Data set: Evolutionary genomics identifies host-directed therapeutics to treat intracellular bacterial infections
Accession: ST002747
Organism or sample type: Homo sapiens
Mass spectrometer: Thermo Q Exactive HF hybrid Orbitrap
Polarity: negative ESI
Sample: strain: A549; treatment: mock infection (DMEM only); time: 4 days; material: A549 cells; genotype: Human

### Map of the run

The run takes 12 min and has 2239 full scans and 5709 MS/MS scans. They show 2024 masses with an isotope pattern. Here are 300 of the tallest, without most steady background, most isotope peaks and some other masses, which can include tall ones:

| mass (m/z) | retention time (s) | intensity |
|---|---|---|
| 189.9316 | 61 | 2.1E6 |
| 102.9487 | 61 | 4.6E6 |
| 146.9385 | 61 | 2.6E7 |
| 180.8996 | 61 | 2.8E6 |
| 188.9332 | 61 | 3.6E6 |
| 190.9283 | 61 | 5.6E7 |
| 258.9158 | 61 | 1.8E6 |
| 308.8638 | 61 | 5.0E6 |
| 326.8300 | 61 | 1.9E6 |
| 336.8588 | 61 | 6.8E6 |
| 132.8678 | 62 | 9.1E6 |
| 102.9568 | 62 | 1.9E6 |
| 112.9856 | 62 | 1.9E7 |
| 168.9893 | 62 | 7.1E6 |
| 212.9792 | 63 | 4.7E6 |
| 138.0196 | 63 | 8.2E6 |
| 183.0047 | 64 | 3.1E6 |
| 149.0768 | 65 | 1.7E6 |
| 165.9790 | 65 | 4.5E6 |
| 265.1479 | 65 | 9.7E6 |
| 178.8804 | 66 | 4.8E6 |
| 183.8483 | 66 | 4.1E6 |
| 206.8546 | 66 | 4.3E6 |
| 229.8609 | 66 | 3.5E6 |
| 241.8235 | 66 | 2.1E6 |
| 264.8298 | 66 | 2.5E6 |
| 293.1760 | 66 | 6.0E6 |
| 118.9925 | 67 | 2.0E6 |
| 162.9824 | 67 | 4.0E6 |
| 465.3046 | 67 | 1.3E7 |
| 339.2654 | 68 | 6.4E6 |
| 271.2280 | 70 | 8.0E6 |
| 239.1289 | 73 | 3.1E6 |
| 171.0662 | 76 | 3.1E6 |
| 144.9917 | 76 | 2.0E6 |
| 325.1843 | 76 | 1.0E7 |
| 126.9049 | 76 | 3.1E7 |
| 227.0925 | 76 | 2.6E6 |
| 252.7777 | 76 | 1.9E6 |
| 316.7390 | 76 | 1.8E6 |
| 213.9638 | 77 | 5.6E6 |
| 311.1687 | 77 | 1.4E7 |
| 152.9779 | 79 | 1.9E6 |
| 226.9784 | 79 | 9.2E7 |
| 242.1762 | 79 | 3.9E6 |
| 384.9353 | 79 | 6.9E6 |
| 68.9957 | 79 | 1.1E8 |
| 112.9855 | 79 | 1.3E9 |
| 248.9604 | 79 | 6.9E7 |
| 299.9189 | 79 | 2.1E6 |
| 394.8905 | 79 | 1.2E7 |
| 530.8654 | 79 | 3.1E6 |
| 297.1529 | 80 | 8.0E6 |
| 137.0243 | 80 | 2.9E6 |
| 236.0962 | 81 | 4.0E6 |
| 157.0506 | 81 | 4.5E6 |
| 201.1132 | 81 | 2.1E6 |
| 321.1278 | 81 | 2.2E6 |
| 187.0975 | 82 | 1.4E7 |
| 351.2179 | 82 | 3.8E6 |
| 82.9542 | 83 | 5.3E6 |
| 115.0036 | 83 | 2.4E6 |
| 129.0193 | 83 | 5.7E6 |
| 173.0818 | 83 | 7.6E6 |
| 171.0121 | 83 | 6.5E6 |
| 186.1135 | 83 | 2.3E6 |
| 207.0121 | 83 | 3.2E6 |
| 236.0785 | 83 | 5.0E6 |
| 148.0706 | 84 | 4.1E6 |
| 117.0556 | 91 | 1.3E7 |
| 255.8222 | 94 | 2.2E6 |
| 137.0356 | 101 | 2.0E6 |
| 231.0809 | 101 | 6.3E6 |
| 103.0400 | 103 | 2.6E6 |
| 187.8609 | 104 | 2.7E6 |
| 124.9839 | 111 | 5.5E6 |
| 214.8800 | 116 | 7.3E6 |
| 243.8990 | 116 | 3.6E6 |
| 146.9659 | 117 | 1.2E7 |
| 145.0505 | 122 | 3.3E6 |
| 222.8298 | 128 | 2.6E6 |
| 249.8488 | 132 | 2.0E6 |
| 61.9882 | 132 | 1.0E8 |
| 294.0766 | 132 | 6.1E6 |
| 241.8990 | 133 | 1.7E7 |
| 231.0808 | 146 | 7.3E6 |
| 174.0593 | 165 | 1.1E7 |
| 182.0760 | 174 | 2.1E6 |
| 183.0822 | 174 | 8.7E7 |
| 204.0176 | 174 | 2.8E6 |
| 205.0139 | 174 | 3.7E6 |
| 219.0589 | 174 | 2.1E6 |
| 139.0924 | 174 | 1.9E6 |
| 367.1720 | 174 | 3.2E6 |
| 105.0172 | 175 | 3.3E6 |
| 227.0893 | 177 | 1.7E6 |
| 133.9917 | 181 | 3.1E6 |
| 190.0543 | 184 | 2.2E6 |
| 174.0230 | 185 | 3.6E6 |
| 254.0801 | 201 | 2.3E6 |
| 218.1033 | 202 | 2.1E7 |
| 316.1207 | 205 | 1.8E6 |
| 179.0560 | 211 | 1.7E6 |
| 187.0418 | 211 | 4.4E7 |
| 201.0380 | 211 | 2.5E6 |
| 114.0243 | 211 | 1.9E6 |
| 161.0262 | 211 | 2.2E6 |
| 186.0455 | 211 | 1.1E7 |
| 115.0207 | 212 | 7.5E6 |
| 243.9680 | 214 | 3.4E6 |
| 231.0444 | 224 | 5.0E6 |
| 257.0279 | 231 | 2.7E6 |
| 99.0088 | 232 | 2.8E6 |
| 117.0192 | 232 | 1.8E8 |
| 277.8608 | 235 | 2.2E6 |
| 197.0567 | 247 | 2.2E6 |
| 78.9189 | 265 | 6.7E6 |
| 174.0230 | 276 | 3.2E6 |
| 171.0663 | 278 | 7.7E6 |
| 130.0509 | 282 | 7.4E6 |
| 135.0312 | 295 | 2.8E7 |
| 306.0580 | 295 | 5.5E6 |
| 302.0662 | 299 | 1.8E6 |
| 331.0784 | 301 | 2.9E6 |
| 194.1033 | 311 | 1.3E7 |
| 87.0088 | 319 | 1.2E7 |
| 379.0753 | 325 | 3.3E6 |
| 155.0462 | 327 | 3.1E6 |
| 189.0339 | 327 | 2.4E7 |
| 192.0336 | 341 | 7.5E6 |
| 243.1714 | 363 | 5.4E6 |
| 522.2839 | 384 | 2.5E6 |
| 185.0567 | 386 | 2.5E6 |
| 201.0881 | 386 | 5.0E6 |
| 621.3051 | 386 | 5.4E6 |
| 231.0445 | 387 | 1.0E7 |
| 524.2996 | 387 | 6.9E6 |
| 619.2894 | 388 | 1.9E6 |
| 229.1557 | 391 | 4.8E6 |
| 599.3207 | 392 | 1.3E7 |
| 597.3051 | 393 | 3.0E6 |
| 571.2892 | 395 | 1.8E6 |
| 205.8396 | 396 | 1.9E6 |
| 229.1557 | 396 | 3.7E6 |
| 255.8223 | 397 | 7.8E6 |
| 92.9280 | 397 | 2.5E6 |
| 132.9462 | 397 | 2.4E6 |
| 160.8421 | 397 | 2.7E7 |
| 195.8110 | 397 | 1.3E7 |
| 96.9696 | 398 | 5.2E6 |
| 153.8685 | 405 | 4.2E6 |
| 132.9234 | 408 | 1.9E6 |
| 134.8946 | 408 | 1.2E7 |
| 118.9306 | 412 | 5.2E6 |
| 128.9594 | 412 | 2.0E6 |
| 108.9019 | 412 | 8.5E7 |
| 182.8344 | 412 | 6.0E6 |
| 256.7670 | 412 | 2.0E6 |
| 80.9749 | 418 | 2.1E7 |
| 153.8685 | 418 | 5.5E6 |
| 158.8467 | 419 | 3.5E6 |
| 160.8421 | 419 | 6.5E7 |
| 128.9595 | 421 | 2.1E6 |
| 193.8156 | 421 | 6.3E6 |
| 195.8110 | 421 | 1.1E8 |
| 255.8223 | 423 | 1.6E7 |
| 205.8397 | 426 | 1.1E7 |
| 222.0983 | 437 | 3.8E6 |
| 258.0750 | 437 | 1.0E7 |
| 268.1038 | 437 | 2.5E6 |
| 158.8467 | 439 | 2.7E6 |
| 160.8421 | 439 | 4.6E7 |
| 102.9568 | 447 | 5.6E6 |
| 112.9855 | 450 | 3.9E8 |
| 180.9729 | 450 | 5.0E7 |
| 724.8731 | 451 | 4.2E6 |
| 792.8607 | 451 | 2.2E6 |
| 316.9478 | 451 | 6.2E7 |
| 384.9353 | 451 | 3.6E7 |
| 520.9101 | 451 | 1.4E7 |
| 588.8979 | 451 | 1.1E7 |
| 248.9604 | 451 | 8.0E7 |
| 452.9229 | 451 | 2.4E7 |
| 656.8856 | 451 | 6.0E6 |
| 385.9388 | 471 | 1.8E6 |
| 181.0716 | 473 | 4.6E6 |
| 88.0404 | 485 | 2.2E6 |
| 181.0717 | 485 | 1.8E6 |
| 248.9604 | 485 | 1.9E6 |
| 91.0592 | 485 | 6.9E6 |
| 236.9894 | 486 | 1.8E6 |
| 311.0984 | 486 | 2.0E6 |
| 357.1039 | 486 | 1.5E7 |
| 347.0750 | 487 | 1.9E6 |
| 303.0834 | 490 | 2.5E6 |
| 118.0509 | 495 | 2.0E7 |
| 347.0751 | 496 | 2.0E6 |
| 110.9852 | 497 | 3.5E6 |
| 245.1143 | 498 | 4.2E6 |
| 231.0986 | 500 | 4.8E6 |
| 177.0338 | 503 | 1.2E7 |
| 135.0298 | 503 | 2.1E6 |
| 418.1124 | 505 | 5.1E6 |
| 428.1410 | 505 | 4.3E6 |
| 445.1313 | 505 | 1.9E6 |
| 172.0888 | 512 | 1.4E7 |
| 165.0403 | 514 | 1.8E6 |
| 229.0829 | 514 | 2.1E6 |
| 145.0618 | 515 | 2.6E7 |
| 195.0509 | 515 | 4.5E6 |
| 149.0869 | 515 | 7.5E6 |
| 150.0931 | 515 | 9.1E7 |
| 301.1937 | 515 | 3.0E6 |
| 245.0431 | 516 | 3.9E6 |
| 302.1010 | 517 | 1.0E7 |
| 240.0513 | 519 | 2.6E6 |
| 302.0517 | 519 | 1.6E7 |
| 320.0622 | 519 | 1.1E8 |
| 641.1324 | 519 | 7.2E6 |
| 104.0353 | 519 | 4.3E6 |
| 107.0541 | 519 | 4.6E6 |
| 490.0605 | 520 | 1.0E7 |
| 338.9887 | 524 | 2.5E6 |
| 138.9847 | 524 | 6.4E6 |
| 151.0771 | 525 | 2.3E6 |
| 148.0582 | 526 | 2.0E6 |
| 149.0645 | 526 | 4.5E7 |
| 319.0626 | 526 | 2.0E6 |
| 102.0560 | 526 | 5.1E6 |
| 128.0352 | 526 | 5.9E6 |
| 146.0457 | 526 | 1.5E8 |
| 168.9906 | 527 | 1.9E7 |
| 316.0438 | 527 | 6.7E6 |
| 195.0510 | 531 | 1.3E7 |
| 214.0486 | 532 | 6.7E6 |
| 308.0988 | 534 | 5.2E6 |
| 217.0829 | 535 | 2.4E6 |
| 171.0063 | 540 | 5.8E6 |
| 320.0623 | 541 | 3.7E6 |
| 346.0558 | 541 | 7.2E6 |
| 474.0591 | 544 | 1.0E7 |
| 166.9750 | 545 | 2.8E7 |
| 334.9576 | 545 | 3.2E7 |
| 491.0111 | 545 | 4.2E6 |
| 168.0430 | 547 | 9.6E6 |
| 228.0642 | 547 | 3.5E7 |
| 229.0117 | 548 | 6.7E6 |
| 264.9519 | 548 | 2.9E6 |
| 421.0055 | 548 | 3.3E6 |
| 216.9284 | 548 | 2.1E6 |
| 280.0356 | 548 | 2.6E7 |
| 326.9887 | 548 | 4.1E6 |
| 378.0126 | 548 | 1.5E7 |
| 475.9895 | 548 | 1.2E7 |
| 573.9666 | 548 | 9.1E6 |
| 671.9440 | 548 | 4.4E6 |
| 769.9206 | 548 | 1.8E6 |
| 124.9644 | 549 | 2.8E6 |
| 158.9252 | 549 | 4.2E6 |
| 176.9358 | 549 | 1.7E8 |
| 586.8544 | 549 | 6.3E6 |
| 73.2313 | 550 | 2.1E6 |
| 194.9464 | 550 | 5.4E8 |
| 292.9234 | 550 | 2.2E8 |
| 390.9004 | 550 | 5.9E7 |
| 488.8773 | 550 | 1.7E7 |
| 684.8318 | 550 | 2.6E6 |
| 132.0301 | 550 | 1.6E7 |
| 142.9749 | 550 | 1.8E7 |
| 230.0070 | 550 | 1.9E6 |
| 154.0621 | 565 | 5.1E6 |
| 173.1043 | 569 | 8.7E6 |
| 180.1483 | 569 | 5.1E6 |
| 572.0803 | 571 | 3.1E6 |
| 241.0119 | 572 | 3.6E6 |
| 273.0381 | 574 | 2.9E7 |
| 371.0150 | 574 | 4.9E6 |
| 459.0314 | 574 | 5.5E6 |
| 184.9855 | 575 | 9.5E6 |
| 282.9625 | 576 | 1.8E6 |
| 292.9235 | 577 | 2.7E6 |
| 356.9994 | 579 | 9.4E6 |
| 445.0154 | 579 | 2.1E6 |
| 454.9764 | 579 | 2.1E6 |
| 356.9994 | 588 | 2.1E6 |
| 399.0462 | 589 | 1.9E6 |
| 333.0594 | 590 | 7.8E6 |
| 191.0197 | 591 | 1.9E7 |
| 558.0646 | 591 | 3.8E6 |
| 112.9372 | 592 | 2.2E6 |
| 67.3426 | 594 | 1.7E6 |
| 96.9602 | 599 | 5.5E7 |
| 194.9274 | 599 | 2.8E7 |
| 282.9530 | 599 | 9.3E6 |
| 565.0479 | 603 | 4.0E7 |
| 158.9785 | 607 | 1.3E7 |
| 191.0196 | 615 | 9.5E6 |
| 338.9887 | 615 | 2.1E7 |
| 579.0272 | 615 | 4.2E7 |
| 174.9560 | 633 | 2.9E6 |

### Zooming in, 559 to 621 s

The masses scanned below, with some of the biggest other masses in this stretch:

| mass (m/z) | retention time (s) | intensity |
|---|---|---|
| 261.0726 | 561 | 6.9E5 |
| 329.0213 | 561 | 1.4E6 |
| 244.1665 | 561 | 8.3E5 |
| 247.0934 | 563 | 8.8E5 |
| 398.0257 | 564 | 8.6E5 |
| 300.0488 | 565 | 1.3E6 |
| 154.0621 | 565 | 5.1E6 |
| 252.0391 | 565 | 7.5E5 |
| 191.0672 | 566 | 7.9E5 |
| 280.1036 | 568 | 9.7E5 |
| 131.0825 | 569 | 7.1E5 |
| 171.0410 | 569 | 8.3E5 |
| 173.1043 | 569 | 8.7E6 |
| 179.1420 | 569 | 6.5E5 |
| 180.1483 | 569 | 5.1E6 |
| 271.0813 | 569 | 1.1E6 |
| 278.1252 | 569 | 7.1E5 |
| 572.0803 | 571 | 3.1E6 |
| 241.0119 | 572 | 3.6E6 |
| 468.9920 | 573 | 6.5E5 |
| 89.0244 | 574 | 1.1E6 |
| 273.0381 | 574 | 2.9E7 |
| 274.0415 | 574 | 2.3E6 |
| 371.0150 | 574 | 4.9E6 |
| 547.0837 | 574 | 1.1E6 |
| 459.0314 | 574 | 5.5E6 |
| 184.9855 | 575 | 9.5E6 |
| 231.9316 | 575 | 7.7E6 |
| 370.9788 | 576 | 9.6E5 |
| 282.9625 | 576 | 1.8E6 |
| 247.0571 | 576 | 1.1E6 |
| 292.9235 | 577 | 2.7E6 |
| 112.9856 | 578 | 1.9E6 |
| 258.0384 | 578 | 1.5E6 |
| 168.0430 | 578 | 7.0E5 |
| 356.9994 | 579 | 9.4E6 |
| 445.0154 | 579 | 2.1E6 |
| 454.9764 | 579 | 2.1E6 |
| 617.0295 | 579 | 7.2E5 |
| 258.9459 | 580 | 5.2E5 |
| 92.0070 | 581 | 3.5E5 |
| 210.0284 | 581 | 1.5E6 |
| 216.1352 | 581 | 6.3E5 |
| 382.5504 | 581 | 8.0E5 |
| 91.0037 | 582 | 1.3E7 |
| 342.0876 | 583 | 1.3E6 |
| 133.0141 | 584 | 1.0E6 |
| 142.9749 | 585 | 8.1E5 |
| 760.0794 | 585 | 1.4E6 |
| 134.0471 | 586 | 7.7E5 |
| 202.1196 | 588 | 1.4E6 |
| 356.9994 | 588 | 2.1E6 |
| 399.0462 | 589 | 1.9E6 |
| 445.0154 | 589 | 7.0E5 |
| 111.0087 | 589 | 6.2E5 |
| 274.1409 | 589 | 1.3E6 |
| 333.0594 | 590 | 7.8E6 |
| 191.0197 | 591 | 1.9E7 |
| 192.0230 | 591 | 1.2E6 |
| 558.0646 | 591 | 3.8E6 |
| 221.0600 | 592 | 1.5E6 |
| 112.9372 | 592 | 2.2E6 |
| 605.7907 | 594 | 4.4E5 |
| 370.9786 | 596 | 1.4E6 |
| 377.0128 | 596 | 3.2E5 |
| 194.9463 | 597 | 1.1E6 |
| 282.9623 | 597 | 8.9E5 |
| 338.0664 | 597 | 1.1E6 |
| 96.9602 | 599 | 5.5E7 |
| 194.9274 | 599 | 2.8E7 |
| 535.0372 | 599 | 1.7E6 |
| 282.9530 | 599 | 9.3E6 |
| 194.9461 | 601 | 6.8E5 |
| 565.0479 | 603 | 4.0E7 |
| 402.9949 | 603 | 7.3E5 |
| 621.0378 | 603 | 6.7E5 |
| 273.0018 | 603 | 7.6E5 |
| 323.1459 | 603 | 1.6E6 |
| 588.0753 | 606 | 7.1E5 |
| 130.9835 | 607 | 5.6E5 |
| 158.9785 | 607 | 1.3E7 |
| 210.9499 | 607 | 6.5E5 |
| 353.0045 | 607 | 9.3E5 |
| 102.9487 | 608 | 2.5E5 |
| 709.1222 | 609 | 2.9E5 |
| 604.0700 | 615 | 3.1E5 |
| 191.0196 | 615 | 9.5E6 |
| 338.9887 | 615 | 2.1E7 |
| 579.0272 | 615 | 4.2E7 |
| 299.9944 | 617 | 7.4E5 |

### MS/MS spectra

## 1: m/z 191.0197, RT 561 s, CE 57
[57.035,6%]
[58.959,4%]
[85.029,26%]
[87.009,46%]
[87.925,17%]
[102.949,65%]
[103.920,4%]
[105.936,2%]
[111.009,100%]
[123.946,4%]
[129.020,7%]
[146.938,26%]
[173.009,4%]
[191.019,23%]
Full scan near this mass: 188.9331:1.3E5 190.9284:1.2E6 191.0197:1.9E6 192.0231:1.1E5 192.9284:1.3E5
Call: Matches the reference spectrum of Citric acid. Formula C6H8O7, ion [M-H]-, structure O=C(O)CC(O)(CC(=O)O)C(=O)O. Stereochemistry is not determined.
Peak formulas, by exact mass: 57.035: C3H5O- | 85.029: C4H5O2- | 87.009: C3H3O3- | 111.009: C5H3O3- loss of CH4O4 | 129.020: C5H5O4- loss of CH2O3 | 173.009: C6H5O6- loss of H2O | 191.019: C6H7O7- precursor

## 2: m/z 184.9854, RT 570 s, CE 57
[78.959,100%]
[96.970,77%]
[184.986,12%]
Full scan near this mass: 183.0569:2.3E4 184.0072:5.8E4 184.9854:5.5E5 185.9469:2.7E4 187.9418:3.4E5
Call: C3H6O7P-; most likely C3H7O7P as [M-H]-. No structure assigned. Confidence 0.97.
Chance of each structure for C3H7O7P [M-H]-: 0.06 3-phosphoglyceric acid, O=C(O)C(O)COP(=O)(O)O | 0.06 2-phosphoglyceric acid, O=C(O)C(CO)OP(=O)(O)O | 0.88 none of these
Peak formulas, by exact mass: 78.959: O3P- | 96.970: H2O4P- loss of C3H4O3 | 184.986: C3H6O7P- precursor

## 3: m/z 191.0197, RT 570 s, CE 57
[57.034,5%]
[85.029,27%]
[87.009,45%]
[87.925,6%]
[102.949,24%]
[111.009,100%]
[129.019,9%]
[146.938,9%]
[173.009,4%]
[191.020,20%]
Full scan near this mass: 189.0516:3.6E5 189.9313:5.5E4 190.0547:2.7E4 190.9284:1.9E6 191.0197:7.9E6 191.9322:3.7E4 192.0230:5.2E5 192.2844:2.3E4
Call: Neutral formula C6H8O7 ([M-H]-); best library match Citric acid, SMILES O=C(O)CC(O)(CC(=O)O)C(=O)O.
Peak formulas, by exact mass: 57.034: C3H5O- | 85.029: C4H5O2- | 87.009: C3H3O3- | 111.009: C5H3O3- loss of CH4O4 | 129.019: C5H5O4- loss of CH2O3 | 173.009: C6H5O6- loss of H2O | 191.020: C6H7O7- precursor

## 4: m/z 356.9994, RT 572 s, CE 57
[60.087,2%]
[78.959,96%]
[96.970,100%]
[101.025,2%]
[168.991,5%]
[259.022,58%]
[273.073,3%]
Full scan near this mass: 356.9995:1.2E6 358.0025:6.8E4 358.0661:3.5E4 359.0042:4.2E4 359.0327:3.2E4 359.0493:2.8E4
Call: The ion is C6H15O13P2-. Confidence 0.99.
Peak formulas, by exact mass: 78.959: O3P- | 96.970: H2O4P- | 168.991: C3H6O6P- | 259.022: C6H12O9P- loss of H3PO4

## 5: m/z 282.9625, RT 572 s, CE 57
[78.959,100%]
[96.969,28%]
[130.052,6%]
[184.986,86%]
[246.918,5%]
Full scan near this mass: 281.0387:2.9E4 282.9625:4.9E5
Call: The ion is C3H9O11P2-. This ion alone may not settle the call. Confidence 0.98.
Peak formulas, by exact mass: 78.959: O3P- | 96.969: H2O4P- | 184.986: C3H6O7P- loss of H3PO4

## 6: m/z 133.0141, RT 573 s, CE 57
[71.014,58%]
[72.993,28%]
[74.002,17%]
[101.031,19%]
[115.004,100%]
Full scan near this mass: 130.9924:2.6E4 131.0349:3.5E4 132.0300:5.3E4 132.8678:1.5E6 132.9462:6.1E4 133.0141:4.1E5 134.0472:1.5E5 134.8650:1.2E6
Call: The ion is C4H5O5-. Confidence 1.00.
Peak formulas, by exact mass: 71.014: C3H3O2- loss of CH2O3 | 72.993: C2HO3- loss of C2H4O2 | 115.004: C4H3O4- loss of H2O

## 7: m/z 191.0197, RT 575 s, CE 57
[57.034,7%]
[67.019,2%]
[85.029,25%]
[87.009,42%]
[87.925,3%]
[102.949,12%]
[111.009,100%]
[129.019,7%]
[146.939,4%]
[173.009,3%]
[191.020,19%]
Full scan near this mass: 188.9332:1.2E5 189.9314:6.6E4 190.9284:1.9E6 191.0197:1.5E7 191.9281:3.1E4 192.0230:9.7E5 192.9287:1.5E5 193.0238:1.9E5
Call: Citric acid, C6H8O7, [M-H]-, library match (level 2). SMILES C(O)(CC(=O)O)(CC(=O)O)C(=O)O.
Peak formulas, by exact mass: 57.034: C3H5O- | 85.029: C4H5O2- | 87.009: C3H3O3- | 111.009: C5H3O3- loss of CH4O4 | 129.019: C5H5O4- loss of CH2O3 | 173.009: C6H5O6- loss of H2O | 191.020: C6H7O7- precursor

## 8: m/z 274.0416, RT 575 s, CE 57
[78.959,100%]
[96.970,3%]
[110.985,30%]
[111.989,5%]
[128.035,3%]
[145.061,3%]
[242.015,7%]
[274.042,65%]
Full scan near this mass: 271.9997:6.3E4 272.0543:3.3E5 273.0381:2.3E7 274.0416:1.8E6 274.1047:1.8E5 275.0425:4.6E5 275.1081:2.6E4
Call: C7H14O9P-; most likely C7H15O9P as [M-H]-. No structure assigned. The selected precursor is its M+1 isotope peak. Confidence 0.93.

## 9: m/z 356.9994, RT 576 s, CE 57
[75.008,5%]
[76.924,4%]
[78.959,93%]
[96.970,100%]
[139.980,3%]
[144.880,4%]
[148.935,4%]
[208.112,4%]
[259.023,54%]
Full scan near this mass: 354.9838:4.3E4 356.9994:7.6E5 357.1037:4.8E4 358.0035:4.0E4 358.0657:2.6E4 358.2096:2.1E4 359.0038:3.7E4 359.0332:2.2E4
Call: The ion is C6H15O13P2-. Confidence 0.99.
Peak formulas, by exact mass: 75.008: C2H3O3- | 78.959: O3P- | 96.970: H2O4P- | 259.023: C6H12O9P- loss of H3PO4

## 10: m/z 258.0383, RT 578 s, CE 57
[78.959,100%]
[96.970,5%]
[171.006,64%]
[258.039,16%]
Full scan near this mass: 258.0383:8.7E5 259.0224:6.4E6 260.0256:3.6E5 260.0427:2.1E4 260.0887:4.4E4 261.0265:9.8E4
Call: [M-H]- of C6H14NO8P; best candidate, uncertain: glycero-3-phosphoserine, NC(COP(=O)(O)OCC(O)CO)C(=O)O. Confidence 0.64. Likely class: Glycerophospholipids.
Chance of each structure for C6H14NO8P [M-H]-: 0.64 glycero-3-phosphoserine, NC(COP(=O)(O)OCC(O)CO)C(=O)O | 0.05 NC(COP(=O)(O)OC(CO)CO)C(=O)O | 0.31 none of these
Peak formulas, by exact mass: 78.959: O3P- | 96.970: H2O4P- | 171.006: C3H8O6P- loss of C3H5NO2 | 258.039: C6H13NO8P- precursor

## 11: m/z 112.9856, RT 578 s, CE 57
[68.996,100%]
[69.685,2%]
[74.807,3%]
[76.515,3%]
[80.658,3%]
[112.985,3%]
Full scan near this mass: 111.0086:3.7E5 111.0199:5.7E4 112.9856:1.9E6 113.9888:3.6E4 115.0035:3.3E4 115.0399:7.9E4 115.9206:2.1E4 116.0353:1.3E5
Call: [M-H]- of C2HF3O2; best candidate, uncertain: Trifluoroacetic acid, O=C(O)C(F)(F)F. This scan alone may not settle the call. Confidence 0.51.
Chance of each structure for C2HF3O2 [M-H]-: 0.51 Trifluoroacetic acid, O=C(O)C(F)(F)F | 0.09 2,2-difluoro-2-hydroxyacetyl fluoride, O=C(F)C(O)(F)F | 0.03 3,3,4-trifluorodioxetane, FC1OOC1(F)F | 0.37 none of these
Peak formulas, by exact mass: 68.996: CF3- loss of CO2 | 112.985: C2F3O2- precursor

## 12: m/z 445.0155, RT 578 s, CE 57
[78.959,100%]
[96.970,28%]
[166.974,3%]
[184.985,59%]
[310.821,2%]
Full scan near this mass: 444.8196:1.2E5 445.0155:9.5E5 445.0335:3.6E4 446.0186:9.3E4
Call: Likely inorganic or metal-containing ion. Confidence 0.80.

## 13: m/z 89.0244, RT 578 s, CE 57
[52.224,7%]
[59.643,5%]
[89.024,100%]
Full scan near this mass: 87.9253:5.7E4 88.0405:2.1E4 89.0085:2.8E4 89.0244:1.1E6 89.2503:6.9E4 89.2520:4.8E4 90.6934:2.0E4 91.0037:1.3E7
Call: Best ion formula, uncertain: C3H5O3-. This scan alone may not settle the call.

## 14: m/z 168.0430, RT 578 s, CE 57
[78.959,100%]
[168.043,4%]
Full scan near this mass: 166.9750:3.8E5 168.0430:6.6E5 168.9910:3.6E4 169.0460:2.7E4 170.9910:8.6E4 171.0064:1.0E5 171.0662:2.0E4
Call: C4H11NO4P-; most likely C4H12NO4P as [M-H]-. No structure assigned. Confidence 1.00.
Chance of each structure for C4H12NO4P [M-H]-: 0.46 Demanyl phosphate, CN(C)CCOP(=O)(O)O | 0.09 2-(ethylamino)ethyl dihydrogen phosphate, CCNCCOP(=O)(O)O | 0.03 (2-amino-2-methylpropyl) dihydrogen phosphate, CC(C)(N)COP(=O)(O)O | 0.42 none of these
Peak formulas, by exact mass: 78.959: O3P- loss of C4H11NO | 168.043: C4H11NO4P- precursor

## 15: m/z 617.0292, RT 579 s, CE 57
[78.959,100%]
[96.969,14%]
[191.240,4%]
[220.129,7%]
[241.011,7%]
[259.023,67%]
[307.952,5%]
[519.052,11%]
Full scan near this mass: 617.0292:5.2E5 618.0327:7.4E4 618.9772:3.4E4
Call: Losses from the precursor: H3PO4 to 519.052. Tentative formulas, best first: C21H18N2O18P- 0.10.

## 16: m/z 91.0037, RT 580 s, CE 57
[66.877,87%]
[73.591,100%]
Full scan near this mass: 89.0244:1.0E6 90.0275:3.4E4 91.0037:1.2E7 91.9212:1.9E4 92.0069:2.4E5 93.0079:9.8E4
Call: Best ion formula, uncertain: C2H3O4-. This scan alone may not settle the call. Some main peaks are unassigned, so the spectrum may be mixed.

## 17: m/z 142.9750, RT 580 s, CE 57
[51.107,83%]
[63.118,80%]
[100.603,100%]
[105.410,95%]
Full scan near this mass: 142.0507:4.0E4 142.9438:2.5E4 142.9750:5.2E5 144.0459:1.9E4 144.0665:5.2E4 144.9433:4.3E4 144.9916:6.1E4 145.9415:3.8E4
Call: Best ion formula, uncertain: C2H4ClO5-. This ion alone may not settle the call. Some main peaks are unassigned, so the spectrum may be mixed.

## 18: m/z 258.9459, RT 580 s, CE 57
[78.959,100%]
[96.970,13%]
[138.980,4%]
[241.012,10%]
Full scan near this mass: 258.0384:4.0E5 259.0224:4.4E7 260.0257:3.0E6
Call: Likely inorganic or metal-containing ion. Confidence 0.80. The spectrum may be mixed.

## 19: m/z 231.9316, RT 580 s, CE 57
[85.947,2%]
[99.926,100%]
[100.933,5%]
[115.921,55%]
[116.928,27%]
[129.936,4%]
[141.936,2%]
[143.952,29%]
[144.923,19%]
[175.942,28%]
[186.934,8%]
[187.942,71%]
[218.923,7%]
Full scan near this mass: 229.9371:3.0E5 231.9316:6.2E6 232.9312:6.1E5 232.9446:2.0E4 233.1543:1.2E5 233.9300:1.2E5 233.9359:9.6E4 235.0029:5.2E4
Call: Likely inorganic or metal-containing ion. Confidence 0.80.

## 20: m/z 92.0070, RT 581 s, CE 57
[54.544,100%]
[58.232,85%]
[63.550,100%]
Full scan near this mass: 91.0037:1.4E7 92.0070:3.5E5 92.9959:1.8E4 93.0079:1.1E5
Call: Best ion formula, uncertain: C2H3O4-. The selected precursor is its M+1 isotope peak.

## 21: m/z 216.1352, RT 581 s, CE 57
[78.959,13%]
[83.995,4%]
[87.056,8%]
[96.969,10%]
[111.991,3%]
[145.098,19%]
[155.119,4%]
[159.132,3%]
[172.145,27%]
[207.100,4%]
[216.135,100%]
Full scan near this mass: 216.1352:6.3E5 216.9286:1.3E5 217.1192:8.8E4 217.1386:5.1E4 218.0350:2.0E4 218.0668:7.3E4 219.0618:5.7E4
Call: Likely Ala-Lys, CC(N)C(=O)NC(CCCCN)C(=O)O or a close isomer (C9H19N3O3, [M-H]-). Confidence 0.71.
Peak formulas, by exact mass: 87.056: C3H7N2O- | 145.098: C6H13N2O2- loss of C3H5NO | 155.119: C8H15N2O- loss of CH3NO2 | 172.145: C8H18N3O- loss of CO2 | 216.135: C9H18N3O3- precursor

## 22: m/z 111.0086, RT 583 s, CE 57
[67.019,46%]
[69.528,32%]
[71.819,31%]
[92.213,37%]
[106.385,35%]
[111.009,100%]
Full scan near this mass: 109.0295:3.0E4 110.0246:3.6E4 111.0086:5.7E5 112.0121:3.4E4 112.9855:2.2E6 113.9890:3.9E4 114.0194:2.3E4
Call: This mass peaks at the same time as that of scan 3, whose fragments include this mass, so it may be a piece broken off in the ion source. Without that clue: The ion is C5H3O3-. This scan alone may not settle the call.

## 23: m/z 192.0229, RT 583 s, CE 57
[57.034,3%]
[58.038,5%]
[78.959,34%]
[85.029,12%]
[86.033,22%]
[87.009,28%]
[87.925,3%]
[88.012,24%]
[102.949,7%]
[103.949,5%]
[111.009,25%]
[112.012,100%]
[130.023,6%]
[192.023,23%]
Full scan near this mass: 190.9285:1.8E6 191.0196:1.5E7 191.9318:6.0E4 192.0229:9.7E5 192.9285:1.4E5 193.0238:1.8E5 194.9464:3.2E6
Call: The ion is C6H7O7-. The selected precursor is its M+1 isotope peak.

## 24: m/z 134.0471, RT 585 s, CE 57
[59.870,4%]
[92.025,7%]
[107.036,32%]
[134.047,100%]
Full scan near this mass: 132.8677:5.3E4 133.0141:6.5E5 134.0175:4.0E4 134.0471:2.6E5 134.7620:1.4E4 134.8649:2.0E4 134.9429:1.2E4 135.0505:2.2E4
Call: The ion is C5H4N5-. Possibly formed in the source. Confidence 1.00.
Peak formulas, by exact mass: 92.025: C4H2N3- loss of CH2N2 | 107.036: C4H3N4- loss of HCN | 134.047: C5H4N5- precursor

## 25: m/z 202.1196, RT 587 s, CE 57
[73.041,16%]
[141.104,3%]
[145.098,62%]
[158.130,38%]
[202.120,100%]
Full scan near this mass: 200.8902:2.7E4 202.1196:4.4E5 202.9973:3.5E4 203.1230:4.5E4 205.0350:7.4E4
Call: Likely GK dipeptide, NCCCCC(NC(=O)CN)C(=O)O or a close isomer (C8H17N3O3, [M-H]-). Confidence 0.72.
Peak formulas, by exact mass: 73.041: C2H5N2O- | 141.104: C7H13N2O- loss of CH3NO2 | 145.098: C6H13N2O2- loss of C2H3NO | 158.130: C7H16N3O- loss of CO2 | 202.120: C8H16N3O3- precursor

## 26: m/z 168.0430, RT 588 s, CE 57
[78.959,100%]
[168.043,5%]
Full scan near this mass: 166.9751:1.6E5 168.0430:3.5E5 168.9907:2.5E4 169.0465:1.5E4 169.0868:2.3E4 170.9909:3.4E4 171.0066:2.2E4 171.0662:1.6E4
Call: C4H11NO4P-; most likely C4H12NO4P as [M-H]-. No structure assigned. This scan alone may not settle the call. Confidence 0.91.
Chance of each structure for C4H12NO4P [M-H]-: 0.28 Demanyl phosphate, CN(C)CCOP(=O)(O)O | 0.09 3-aminobutan-2-yl dihydrogen phosphate, CC(N)C(C)OP(=O)(O)O | 0.06 2-(ethylamino)ethyl dihydrogen phosphate, CCNCCOP(=O)(O)O | 0.57 none of these
Peak formulas, by exact mass: 78.959: O3P- loss of C4H11NO | 168.043: C4H11NO4P- precursor

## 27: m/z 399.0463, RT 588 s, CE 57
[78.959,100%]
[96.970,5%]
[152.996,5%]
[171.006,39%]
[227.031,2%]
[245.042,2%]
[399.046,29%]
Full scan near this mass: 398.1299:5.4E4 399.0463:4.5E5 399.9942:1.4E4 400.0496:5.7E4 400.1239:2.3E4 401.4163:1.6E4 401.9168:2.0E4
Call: [M-H]- of C9H22O13P2; best candidate, uncertain: bis(glycerophospho)glycerol, O=P(O)(OCC(O)CO)OCC(O)COP(=O)(O)OCC(O)CO. Confidence 0.68.
Chance of each structure for C9H22O13P2 [M-H]-: 0.68 bis(glycerophospho)glycerol, O=P(O)(OCC(O)CO)OCC(O)COP(=O)(O)OCC(O)CO | 0.06 O=P(O)(OCC(O)CO)OP(=O)(OCC(O)CO)OCC(O)CO | 0.26 none of these
Peak formulas, by exact mass: 78.959: O3P- | 96.970: H2O4P- | 152.996: C3H6O5P- | 171.006: C3H8O6P- | 399.046: C9H21O13P2- precursor

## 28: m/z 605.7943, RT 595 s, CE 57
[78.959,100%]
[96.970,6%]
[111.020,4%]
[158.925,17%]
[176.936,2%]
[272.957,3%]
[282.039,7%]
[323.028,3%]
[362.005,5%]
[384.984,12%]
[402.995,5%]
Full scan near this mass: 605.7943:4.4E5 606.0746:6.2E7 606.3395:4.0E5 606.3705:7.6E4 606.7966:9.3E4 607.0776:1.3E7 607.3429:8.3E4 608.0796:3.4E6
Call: Likely inorganic or metal-containing ion. Confidence 0.80. The spectrum may be mixed.

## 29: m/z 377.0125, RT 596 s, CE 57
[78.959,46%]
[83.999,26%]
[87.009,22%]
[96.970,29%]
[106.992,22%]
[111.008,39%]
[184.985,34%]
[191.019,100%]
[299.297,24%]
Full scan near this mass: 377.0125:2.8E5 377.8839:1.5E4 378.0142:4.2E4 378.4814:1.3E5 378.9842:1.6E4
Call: Not annotated.

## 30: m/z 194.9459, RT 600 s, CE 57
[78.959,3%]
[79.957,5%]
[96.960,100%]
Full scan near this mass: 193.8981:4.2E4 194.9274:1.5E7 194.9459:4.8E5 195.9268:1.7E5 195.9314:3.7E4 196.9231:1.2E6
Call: Likely inorganic or metal-containing ion. This scan alone may not settle the call. Confidence 0.78. The spectrum may be mixed.

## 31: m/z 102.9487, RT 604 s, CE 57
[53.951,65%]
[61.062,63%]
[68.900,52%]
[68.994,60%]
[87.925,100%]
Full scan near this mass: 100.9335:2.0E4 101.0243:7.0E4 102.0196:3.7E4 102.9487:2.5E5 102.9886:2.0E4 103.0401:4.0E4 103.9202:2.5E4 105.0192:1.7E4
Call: Likely inorganic or metal-containing ion. Confidence 0.65.

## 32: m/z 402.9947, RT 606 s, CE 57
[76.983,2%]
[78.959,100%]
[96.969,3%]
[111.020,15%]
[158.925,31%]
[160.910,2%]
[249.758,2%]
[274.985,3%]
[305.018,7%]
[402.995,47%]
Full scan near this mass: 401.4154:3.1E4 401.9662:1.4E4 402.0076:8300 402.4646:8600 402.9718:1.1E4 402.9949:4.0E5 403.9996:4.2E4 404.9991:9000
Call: [M-H]- of C9H14N2O12P2, probably Uridine 5'-diphosphate, O=c1ccn(C2OC(COP(=O)(O)OP(=O)(O)O)C(O)C2O)c(=O)[nH]1. Confidence 0.88.
Chance of each structure for C9H14N2O12P2 [M-H]-: 0.88 Uridine 5'-diphosphate, O=c1ccn(C2OC(COP(=O)(O)OP(=O)(O)O)C(O)C2O)c(=O)[nH]1 | 0.12 none of these
Peak formulas, by exact mass: 78.959: O3P- metaphosphate | 111.020: C4H3N2O2- (*n1ccc(=O)[nH]c1=O) | 305.018: C9H10N2O8P- (*P(=O)(O)OCC1OC(n2ccc(=O)[nH]c2=O)C(O)C1O) | 402.995: C9H13N2O12P2- precursor

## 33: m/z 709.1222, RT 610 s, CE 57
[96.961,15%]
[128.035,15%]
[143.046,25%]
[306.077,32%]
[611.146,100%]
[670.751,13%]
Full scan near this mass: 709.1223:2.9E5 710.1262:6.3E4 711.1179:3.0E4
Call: Losses from the precursor: H3PO4 to 611.146.

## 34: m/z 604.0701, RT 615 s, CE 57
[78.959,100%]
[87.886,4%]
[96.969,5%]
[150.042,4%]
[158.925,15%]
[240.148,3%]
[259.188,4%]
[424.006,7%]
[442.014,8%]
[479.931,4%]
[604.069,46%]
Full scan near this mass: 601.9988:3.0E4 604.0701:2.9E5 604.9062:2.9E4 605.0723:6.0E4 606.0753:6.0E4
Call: Likely Guanosine diphosphate mannose, Nc1nc2c(ncn2C2OC(COP(=O)(O)OP(=O)(O)OC3OC(CO)C(O)C(O)C3O)C(O)C2O)c(=O)[nH]1 or a close isomer (C16H25N5O16P2, [M-H]-). Confidence 0.78. Likely class: Purine nucleotides.
Peak formulas, by exact mass: 78.959: O3P- | 96.969: H2O4P- | 150.042: C5H4N5O- | 424.006: C10H12N5O10P2- | 604.069: C16H24N5O16P2- precursor

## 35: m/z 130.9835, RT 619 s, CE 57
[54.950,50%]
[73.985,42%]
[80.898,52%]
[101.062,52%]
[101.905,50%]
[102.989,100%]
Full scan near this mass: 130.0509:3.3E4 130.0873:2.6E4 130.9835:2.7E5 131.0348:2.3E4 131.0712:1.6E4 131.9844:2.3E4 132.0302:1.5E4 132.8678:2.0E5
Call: Likely inorganic or metal-containing ion. Confidence 0.65.

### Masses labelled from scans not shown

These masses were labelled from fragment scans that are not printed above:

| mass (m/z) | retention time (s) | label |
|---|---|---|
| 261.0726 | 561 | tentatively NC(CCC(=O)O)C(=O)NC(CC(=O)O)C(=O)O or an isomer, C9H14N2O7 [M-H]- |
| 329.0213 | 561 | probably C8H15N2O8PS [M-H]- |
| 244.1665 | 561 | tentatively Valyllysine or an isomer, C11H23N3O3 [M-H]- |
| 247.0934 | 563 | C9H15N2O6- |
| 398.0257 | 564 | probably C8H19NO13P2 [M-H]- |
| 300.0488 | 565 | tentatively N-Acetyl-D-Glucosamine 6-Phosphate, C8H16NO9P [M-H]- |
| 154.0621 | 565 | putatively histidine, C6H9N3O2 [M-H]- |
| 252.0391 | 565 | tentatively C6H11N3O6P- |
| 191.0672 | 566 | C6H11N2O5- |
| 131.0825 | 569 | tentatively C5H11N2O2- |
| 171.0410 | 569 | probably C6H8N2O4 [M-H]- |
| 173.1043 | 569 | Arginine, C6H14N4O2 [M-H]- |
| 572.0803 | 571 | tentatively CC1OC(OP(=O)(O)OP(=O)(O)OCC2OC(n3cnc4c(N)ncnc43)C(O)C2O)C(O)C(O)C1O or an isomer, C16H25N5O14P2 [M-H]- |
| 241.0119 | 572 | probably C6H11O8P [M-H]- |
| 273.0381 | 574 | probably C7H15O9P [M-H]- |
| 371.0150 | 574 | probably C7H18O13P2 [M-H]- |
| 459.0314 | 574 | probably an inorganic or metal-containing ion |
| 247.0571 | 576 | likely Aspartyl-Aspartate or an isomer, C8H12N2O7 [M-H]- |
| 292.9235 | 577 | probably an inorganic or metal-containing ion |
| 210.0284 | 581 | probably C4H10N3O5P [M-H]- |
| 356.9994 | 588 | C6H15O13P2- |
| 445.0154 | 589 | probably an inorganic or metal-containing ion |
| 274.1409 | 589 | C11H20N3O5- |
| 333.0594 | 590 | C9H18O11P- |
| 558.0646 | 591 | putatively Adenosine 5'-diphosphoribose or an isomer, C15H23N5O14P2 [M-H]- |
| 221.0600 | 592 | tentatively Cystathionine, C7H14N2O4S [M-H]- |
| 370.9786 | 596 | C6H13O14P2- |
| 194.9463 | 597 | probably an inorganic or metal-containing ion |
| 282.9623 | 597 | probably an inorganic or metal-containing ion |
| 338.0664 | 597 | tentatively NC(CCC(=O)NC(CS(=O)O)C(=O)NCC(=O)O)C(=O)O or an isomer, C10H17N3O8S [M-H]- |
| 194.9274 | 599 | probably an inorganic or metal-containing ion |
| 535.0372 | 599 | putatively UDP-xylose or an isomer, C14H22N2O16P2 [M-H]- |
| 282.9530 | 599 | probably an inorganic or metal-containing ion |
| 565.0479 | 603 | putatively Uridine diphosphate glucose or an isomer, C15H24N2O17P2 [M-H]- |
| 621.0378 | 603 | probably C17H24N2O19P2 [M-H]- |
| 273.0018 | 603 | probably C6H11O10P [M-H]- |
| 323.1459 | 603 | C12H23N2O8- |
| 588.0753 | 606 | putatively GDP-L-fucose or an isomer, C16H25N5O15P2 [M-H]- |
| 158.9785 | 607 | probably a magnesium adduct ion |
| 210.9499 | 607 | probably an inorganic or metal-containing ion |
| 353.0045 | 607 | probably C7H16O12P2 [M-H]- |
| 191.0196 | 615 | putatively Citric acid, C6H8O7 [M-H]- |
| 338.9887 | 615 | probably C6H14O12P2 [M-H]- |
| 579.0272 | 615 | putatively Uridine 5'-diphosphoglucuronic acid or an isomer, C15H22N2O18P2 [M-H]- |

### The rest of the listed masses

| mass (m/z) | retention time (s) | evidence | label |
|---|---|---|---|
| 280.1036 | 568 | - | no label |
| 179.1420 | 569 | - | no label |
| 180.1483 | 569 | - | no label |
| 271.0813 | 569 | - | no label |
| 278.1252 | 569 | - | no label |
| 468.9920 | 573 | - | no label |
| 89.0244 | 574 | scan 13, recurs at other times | tentatively C3H5O3- (perhaps background, or a peak's tail) |
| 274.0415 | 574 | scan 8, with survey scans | probably an isotope peak of 273.0381 |
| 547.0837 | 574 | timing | probably [2M-H]- of the molecule that gives 273.0381 (C7H15O9P) |
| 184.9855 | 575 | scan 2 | probably C3H7O7P [M-H]- |
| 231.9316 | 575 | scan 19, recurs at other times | probably an inorganic or metal-containing ion (perhaps background, or a peak's tail) |
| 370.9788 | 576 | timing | probably [2M-H]- of the molecule that gives 184.9855 (C3H7O7P) |
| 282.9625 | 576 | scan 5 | probably C3H9O11P2- |
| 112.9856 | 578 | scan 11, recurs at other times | tentatively Trifluoroacetic acid, C2HF3O2 [M-H]-, usually a lab contaminant (perhaps background, or a peak's tail) |
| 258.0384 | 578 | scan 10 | tentatively glycero-3-phosphoserine, C6H14NO8P [M-H]- |
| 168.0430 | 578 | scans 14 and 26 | probably C4H12NO4P [M-H]- |
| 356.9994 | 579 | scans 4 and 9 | C6H15O13P2- |
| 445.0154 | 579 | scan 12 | probably an inorganic or metal-containing ion |
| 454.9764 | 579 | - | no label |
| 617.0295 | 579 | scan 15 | no label |
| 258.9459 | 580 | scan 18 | probably an inorganic or metal-containing ion |
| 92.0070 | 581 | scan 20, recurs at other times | perhaps an isotope peak of C2H3O4- (perhaps background, or a peak's tail) |
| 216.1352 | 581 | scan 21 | likely Ala-Lys or an isomer, C9H19N3O3 [M-H]- |
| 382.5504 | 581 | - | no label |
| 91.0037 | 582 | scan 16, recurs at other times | tentatively C2H3O4- (the spectrum may be mixed) (perhaps background, or a peak's tail) |
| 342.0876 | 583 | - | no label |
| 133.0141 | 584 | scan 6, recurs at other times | C4H5O5- (perhaps background, or a peak's tail) |
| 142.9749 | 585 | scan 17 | tentatively C2H4ClO5- (the spectrum may be mixed) |
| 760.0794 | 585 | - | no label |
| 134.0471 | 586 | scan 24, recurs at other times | C5H4N5- (perhaps background, or a peak's tail) |
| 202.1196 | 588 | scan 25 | likely GK dipeptide or an isomer, C8H17N3O3 [M-H]- |
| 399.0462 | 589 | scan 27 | tentatively bis(glycerophospho)glycerol, C9H22O13P2 [M-H]- |
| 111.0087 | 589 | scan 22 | probably C5H3O3- |
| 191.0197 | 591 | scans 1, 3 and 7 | putatively Citric acid, C6H8O7 [M-H]- |
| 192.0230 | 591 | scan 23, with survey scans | probably an isotope peak of 191.0197 |
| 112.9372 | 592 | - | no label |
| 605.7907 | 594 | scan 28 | probably an inorganic or metal-containing ion |
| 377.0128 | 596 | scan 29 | no label |
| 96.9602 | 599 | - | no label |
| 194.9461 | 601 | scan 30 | probably an inorganic or metal-containing ion |
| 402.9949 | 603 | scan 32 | likely Uridine 5'-diphosphate, C9H14N2O12P2 [M-H]- |
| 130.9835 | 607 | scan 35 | probably an inorganic or metal-containing ion |
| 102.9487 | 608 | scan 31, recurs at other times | probably an inorganic or metal-containing ion (perhaps background, or a peak's tail) |
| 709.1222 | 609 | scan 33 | no label |
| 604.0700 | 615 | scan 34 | likely Guanosine diphosphate mannose or an isomer, C16H25N5O16P2 [M-H]- |
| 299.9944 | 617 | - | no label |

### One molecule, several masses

- At 574 s, 2 masses probably come from one molecule, C7H15O9P: 273.0381 [M-H]- and 547.0837 [2M-H]-.
- At 575 s, 2 masses probably come from one molecule, C3H7O7P: 184.9855 [M-H]- and 370.9788 [2M-H]-.